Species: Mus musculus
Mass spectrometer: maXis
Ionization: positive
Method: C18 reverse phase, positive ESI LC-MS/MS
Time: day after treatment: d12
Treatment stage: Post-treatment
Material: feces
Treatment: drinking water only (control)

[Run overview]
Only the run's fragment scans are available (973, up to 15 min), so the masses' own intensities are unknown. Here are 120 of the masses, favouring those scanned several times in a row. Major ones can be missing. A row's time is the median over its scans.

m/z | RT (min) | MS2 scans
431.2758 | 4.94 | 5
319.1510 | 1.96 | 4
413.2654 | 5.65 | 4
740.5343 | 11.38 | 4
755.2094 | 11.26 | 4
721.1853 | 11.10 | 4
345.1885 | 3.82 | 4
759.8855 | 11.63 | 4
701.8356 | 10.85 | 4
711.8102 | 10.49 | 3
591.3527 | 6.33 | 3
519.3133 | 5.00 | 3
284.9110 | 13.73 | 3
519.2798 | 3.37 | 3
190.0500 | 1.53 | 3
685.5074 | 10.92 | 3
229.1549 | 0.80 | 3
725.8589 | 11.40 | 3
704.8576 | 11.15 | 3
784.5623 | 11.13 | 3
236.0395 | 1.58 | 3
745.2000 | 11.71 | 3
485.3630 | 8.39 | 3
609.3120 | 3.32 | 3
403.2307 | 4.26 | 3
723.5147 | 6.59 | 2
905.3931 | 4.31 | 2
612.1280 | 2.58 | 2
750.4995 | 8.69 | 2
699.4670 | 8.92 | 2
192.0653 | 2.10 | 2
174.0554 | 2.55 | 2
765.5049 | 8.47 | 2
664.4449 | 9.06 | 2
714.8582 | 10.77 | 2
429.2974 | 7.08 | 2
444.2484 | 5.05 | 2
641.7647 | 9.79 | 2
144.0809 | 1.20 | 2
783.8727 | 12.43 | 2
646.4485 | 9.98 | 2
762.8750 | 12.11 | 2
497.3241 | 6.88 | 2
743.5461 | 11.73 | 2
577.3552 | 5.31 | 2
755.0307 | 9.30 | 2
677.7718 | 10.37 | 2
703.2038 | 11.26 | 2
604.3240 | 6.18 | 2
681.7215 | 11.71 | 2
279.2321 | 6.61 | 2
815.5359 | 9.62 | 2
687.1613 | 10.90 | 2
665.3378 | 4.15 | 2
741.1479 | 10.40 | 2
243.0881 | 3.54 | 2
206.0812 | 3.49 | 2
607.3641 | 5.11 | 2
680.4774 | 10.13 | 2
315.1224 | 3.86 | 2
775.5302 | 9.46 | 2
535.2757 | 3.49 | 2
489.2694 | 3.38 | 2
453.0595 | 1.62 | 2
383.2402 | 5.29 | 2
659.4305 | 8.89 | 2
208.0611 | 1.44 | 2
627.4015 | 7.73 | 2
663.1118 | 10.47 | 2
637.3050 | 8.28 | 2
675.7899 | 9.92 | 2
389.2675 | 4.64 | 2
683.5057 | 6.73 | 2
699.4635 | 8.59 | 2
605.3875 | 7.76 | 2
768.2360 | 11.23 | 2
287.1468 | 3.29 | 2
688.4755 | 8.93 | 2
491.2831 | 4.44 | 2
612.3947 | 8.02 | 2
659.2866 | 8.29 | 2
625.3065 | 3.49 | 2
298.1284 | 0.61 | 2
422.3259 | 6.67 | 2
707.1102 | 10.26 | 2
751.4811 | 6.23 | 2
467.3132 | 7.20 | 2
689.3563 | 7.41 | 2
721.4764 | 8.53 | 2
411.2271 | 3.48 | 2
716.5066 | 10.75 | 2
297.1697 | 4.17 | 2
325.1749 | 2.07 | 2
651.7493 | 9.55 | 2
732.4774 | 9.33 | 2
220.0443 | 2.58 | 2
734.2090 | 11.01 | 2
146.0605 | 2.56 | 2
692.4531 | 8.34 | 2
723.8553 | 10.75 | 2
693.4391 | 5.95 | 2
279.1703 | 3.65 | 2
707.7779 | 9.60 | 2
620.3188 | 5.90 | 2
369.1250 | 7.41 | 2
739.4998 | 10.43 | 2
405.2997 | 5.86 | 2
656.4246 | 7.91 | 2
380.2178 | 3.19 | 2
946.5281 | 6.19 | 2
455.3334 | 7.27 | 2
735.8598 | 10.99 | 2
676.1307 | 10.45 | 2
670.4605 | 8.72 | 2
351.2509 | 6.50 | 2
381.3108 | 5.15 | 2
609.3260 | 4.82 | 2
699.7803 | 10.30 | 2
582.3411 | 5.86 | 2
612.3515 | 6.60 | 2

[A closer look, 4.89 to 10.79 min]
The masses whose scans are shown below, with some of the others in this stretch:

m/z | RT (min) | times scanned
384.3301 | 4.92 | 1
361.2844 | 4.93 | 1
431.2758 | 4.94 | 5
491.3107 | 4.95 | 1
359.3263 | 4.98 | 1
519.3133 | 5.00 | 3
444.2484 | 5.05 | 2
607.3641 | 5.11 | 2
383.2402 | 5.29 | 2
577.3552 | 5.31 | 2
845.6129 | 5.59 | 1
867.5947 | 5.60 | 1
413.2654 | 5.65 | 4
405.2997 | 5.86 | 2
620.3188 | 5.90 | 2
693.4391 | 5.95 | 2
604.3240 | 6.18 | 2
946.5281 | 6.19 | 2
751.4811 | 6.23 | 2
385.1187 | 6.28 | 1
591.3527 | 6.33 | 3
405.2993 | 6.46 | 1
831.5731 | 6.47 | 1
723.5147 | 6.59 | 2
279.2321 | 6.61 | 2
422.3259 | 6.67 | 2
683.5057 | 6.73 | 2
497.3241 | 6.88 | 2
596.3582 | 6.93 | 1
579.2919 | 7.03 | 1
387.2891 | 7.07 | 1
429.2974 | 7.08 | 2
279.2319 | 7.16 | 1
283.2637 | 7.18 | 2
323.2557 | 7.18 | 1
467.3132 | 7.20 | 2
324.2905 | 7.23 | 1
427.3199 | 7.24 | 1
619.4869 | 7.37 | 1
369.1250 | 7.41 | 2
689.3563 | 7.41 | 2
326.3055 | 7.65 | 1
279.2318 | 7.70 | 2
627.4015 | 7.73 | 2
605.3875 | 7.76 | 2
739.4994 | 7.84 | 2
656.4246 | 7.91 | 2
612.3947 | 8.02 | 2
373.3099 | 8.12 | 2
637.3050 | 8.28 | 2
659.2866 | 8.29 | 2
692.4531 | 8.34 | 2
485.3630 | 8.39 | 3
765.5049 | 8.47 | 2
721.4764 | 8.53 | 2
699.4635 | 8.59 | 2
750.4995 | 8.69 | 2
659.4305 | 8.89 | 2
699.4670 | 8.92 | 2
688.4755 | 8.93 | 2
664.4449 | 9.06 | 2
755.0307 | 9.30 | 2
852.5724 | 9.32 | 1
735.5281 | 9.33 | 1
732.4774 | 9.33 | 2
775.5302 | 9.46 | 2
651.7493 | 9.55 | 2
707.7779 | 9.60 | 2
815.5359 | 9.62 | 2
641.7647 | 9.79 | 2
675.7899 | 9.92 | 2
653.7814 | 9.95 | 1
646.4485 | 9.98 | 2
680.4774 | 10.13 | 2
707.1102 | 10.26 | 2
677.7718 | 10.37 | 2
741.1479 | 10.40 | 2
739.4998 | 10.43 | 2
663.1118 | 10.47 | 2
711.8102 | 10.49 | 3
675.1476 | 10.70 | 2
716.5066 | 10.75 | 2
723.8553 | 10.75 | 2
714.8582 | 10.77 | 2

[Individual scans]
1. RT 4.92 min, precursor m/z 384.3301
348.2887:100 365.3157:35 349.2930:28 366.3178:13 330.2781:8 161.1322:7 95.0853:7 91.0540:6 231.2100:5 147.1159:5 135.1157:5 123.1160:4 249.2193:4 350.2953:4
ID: Small ions: 161.1322 C12H17+, 95.0853 C7H11+, 91.0540 C7H7+.

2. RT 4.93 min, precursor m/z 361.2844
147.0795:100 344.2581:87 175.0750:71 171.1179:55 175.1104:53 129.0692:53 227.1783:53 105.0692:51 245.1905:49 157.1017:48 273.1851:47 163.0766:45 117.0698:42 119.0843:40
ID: The ion is C22H37N2O2+. (p = 0.96).
Assigned peaks:
- 105.0692 C8H9+
- 117.0698 C9H9+
- 129.0692 C10H9+
- 147.0795 C10H11O+
- 157.1017 C12H13+
- 175.0750 C11H11O2+
- 227.1783 C17H23+
- 245.1905 C17H25O+
- 273.1851 C18H25O2+ (C4H12N2 lost)
- 344.2581 C22H34NO2+ (NH3 lost)

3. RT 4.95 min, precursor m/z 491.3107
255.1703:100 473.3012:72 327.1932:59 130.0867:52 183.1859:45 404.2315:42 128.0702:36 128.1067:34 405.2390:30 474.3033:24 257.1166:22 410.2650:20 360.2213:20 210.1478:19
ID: Ion formula probably C27H43N2O6+. This scan alone may not settle the call. (p = 0.80).
Assigned peaks:
- 128.0702 C6H10NO2+
- 128.1067 C7H14NO+
- 130.0867 C6H12NO2+
- 183.1859 C11H23N2+
- 210.1478 C12H20NO2+
- 255.1703 C13H23N2O3+
- 257.1166 C16H17O3+
- 404.2315 C22H32N2O5+•
- 405.2390 C22H33N2O5+ (C5H10O lost)
- 410.2650 C23H38O6+•
- 473.3012 C27H41N2O5+ (H2O lost)

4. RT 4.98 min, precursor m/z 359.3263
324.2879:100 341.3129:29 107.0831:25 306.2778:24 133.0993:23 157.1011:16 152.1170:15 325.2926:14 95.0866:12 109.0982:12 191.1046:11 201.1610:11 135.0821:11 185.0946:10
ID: Ion formula probably C20H43N2O3+.

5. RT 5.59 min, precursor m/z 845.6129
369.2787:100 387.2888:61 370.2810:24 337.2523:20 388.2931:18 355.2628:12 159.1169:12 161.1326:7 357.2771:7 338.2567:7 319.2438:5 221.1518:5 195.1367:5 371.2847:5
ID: The ion is C50H85O10+. (p = 0.99).
Assigned peaks:
- 159.1169 C12H15+
- 161.1326 C12H17+
- 337.2523 C24H33O+
- 355.2628 C24H35O2+
- 357.2771 C24H37O2+
- 369.2787 C25H37O2+
- 387.2888 C25H39O3+

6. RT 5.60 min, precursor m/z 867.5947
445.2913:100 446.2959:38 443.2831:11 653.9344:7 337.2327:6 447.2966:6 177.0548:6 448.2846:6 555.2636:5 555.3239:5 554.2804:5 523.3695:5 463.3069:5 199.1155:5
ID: The ion is C50H84NaO10+. (p = 0.91).
Assigned peaks:
- 177.0548 C10H9O3+
- 443.2831 C20H43O10+
- 445.2913 C25H42NaO5+
- 463.3069 C27H43O6+

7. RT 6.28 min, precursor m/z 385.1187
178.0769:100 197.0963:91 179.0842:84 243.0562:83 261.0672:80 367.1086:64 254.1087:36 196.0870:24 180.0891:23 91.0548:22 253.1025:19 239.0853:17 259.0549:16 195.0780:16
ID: Precursor loses H2O to 367.1086. Small ions: 91.0548 C7H7+. Often a marker: 91.0548 (benzyl or tropylium); isomers are possible. Tentative formulas, best first: C18H22N2NaO4S+, score 0.21.

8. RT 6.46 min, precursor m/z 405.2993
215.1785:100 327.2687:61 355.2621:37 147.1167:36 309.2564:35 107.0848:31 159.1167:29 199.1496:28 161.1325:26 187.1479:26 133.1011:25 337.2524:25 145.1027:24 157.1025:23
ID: Tentative: methyl (3alpha)-3-hydroxy-12-oxocholan-24-oate (C25H40O4, [M+H]+), COC(=O)CCC(C)C1CCC2C3CCC4CC(O)CCC4(C)C3CC(=O)C12C, or a close isomer.
Assigned peaks:
- 107.0848 C8H11+
- 133.1011 C10H13+
- 147.1167 C11H15+
- 159.1167 C12H15+
- 161.1325 C12H17+
- 187.1479 C14H19+
- 215.1785 C16H23+
- 309.2564 C23H33+
- 327.2687 C23H35O+ (C2H6O3 lost)
- 337.2524 C24H33O+
- 355.2621 C24H35O2+

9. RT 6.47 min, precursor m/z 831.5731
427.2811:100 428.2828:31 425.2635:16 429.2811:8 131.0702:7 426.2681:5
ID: Appears at about the same time as scan 8, and the two masses fit one molecule, C25H40O4, as [M+H]+ there and [2M+Na]+ here. So this ion is probably C50H80NaO8+.
Assigned peaks:
- 131.0702 C6H11O3+
- 427.2811 C25H40NaO4+
- 429.2811 C21H42NaO7+

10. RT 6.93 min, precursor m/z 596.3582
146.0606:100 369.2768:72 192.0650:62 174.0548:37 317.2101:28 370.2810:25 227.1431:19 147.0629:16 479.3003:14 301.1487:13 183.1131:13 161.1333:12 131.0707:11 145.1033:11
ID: Ion formula probably C35H50NO7+. (p = 0.58).
Assigned peaks:
- 131.0707 C6H11O3+
- 146.0606 C9H8NO+
- 161.1333 C12H17+
- 174.0548 C10H8NO2+
- 192.0650 C10H10NO3+
- 227.1431 C16H19O+
- 317.2101 C20H29O3+
- 369.2768 C25H37O2+
- 479.3003 C27H43O7+

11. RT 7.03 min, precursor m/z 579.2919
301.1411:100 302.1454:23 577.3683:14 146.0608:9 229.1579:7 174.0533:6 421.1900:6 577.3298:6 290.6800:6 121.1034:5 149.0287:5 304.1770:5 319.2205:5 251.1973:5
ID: Ion formula probably C32H44NaO8+. (p = 0.80).
Assigned peaks:
- 229.1579 C16H21O+
- 251.1973 C14H28NaO2+
- 301.1411 C16H22NaO4+

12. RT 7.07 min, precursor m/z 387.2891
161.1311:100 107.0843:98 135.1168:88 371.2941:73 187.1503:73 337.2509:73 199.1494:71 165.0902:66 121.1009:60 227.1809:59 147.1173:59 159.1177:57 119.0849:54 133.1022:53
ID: The ion is C25H39O3+. (p = 1.00). Class: Steroids and steroid derivatives.
Assigned peaks:
- 119.0849 C9H11+
- 121.1009 C9H13+
- 135.1168 C10H15+
- 147.1173 C11H15+
- 159.1177 C12H15+
- 165.0902 C10H13O2+
- 337.2509 C24H33O+

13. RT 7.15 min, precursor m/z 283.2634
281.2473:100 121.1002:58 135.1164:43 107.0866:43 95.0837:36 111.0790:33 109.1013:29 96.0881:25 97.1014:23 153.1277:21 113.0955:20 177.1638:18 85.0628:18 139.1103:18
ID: The ion is C18H35O2+. This scan alone may not settle the call.

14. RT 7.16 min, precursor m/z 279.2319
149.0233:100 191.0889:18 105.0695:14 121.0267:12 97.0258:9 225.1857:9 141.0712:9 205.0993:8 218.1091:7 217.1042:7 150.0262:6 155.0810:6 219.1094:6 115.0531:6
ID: Ion formula probably C18H31O2+. Some main peaks are unassigned, so the spectrum may be mixed.

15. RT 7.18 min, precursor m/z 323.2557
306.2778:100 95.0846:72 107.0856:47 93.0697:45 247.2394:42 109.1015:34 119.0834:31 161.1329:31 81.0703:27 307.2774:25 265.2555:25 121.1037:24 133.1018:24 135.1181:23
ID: Small ions: 109.1015 C8H13+, 107.0856 C8H11+, 93.0697 C7H9+, 81.0703 C6H9+.

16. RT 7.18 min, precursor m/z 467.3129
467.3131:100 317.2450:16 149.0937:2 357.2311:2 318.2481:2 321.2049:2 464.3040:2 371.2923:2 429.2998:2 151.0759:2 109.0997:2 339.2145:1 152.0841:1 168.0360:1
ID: Ion formula probably C28H44NaO4+. (p = 0.54).
Assigned peaks:
- 149.0937 C8H14NaO+
- 151.0759 C9H11O2+
- 317.2450 C19H34NaO2+
- 371.2923 C23H40NaO2+ (C5H4O2 lost)
- 429.2998 C27H41O4+ (CH3Na lost)
- 467.3131 C28H44NaO4+ precursor

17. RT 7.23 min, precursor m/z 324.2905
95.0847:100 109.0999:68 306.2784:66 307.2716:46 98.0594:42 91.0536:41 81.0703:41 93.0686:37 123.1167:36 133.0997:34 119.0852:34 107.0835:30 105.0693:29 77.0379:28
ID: Likely formula C20H37NO2 ([M+H]+, ion C20H38NO2+). (p = 0.95).
Assigned peaks:
- 77.0379 C6H5+
- 81.0703 C6H9+
- 91.0536 C7H7+
- 95.0847 C7H11+
- 98.0594 C5H8NO+
- 105.0693 C8H9+
- 119.0852 C9H11+
- 123.1167 C9H15+
- 306.2784 C20H36NO+ (H2O lost)

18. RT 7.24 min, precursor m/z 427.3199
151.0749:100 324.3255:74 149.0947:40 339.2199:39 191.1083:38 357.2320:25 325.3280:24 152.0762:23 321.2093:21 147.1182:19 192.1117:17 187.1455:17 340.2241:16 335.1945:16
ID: The ion is C28H43O3+. Some main peaks are unassigned, so the spectrum may be mixed.

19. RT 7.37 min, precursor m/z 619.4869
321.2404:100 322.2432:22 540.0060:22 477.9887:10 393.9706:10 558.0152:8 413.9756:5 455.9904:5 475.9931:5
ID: The ion is C36H68NaO6+. (p = 0.90).
Assigned peaks:
- 321.2404 C18H34NaO3+

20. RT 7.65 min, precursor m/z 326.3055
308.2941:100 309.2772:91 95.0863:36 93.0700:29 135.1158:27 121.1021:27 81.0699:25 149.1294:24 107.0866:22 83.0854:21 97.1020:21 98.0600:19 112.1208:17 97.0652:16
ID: The ion is C20H40NO2+. (p = 1.00).
Assigned peaks:
- 81.0699 C6H9+
- 83.0854 C6H11+
- 93.0700 C7H9+
- 95.0863 C7H11+
- 97.0652 C6H9O+
- 97.1020 C7H13+
- 98.0600 C5H8NO+
- 135.1158 C10H15+
- 308.2941 C20H38NO+ (H2O lost)
- 309.2772 C20H37O2+ (NH3 lost)

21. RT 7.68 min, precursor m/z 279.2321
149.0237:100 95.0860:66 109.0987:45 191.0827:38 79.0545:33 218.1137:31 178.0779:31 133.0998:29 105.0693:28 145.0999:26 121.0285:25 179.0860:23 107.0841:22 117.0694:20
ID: The ion is C18H31O2+. Some main peaks are unassigned, so the spectrum may be mixed.

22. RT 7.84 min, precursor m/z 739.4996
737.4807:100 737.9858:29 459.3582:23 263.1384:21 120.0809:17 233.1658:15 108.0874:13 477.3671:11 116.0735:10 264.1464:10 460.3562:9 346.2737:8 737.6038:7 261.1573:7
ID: Small ions: 120.0809 C8H10N+. Often a marker: 120.0809 (phenylalanine immonium); isomers are possible.

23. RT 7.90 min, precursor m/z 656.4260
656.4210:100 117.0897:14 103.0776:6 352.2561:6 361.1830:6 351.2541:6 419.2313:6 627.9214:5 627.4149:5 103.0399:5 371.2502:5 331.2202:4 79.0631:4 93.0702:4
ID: Small ions: 93.0702 C7H9+.

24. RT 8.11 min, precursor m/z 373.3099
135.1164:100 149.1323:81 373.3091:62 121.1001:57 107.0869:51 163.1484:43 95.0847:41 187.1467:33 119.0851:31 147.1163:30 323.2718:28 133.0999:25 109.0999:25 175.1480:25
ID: The ion is C25H41O2+. (p = 1.00).
Chance of each structure:
- COC(=O)CCC(C)C1CCC2C3CCC4CC(O)CCC4(C)C3CCC12C as [M+H-H2O]+: 38%
- COC(=O)CCC(C)C1CCC2C3CCC4CCCCC4(C)C3=CCC12C as [M+H]+: 7%
- COC(=O)CCC(C)C1CCC2C3CCC4CCC(O)CC4(C)C3CCC12C as [M+H-H2O]+: 3%
- CC(CCC(=O)OCO)C1CCC2C3CCC4CCCCC4(C)C3CCC12C as [M+H-H2O]+: 3%
- COC(=O)CCC(C)C1CCC2C3CCC4(O)CCCCC4(C)C3CCC12C as [M+H-H2O]+: 3%
- something else: 46%
Assigned peaks:
- 95.0847 C7H11+
- 119.0851 C9H11+
- 121.1001 C9H13+
- 135.1164 C10H15+
- 147.1163 C11H15+
- 149.1323 C11H17+
- 163.1484 C12H19+
- 175.1480 C13H19+
- 323.2718 C24H35+
- 373.3091 C25H41O2+ precursor

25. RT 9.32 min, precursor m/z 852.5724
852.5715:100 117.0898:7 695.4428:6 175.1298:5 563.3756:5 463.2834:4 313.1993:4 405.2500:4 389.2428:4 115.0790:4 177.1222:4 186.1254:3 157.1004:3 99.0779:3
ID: Small ions: 157.1004 C12H13+.

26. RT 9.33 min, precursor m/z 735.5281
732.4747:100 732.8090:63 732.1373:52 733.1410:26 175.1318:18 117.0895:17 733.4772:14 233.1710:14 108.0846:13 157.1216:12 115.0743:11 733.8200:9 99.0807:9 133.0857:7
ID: Small ions: 133.0857 C6H13O3+, 99.0807 C6H11O+.

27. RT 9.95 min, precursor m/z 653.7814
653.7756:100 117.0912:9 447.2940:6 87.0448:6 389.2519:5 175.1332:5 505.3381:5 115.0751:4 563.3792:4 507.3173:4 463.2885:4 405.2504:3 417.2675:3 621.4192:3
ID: Small ions: 117.0912 C6H13O2+, 115.0751 C6H11O2+, 87.0448 C4H7O2+.

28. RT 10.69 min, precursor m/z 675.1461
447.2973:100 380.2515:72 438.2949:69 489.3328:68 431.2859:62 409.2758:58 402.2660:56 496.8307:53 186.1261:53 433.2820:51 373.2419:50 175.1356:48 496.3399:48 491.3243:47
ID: Not annotated.

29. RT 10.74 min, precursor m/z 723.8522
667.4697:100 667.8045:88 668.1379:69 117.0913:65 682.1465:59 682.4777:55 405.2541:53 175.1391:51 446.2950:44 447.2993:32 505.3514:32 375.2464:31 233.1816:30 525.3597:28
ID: Small ions: 117.0913 C6H13O2+.

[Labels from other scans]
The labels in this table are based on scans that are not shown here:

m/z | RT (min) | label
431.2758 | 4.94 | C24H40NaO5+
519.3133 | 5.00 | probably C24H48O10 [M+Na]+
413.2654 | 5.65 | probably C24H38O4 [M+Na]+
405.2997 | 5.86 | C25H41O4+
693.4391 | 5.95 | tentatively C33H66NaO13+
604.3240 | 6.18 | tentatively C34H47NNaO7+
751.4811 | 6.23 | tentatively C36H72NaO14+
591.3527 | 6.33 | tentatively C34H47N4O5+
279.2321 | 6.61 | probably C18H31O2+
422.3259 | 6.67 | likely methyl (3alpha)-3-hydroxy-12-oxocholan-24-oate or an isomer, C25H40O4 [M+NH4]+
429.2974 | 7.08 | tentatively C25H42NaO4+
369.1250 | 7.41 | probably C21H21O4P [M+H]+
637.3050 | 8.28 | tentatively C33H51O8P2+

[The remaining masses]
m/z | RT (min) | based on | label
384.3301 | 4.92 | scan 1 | unknown
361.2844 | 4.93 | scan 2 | C22H37N2O2+
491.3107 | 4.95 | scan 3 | tentatively C27H43N2O6+
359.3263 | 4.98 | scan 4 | tentatively C20H43N2O3+
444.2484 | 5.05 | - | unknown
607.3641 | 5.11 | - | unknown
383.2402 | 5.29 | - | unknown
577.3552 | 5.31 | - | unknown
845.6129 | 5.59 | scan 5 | C50H85O10+
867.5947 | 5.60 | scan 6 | C50H84NaO10+
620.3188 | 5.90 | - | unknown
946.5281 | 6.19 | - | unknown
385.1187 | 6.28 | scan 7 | unknown
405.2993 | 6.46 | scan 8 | tentatively methyl (3alpha)-3-hydroxy-12-oxocholan-24-oate or an isomer, C25H40O4 [M+H]+
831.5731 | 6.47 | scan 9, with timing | probably [2M+Na]+ of the molecule that gives 405.2993 (C25H40O4)
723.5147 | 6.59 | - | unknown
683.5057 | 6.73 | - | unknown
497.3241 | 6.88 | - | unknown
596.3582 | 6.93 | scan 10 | tentatively C35H50NO7+
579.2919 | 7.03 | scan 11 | tentatively C32H44NaO8+
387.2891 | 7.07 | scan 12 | C25H39O3+
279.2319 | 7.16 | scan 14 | tentatively C18H31O2+ (the spectrum may be mixed)
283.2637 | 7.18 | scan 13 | probably C18H35O2+
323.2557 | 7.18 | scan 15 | unknown
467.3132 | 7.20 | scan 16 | tentatively C28H44NaO4+
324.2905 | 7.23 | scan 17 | probably C20H37NO2 [M+H]+
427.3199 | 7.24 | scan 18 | probably C28H43O3+ (the spectrum may be mixed)
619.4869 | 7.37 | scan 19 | C36H68NaO6+
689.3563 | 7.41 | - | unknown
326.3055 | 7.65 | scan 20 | C20H40NO2+
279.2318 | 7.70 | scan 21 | probably C18H31O2+ (the spectrum may be mixed)
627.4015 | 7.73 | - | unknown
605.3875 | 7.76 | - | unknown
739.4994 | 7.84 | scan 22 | unknown
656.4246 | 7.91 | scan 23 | unknown
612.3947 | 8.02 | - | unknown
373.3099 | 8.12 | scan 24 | C25H41O2+
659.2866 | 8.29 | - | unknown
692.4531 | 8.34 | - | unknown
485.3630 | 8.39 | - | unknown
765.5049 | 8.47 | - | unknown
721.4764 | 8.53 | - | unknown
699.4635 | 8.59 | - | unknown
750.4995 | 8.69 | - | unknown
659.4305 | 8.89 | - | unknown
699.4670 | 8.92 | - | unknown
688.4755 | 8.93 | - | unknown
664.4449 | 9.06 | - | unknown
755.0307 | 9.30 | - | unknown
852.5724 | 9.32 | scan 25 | unknown
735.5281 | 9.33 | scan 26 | unknown
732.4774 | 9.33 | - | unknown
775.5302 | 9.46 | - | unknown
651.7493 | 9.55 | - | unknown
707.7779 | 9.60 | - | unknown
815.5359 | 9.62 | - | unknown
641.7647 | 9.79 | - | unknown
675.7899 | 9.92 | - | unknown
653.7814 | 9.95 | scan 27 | unknown
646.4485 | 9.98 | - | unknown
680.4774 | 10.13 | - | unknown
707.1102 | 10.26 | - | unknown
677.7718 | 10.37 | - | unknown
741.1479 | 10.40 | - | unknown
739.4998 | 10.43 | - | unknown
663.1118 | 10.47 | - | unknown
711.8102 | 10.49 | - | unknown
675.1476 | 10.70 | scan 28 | unknown
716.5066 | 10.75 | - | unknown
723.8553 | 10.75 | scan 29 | unknown
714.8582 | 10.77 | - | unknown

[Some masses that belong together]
- At 6.46 min, 2 masses probably come from one molecule, tentatively methyl (3alpha)-3-hydroxy-12-oxocholan-24-oate or an isomer (C25H40O4): 405.2993 [M+H]+ and 831.5731 [2M+Na]+.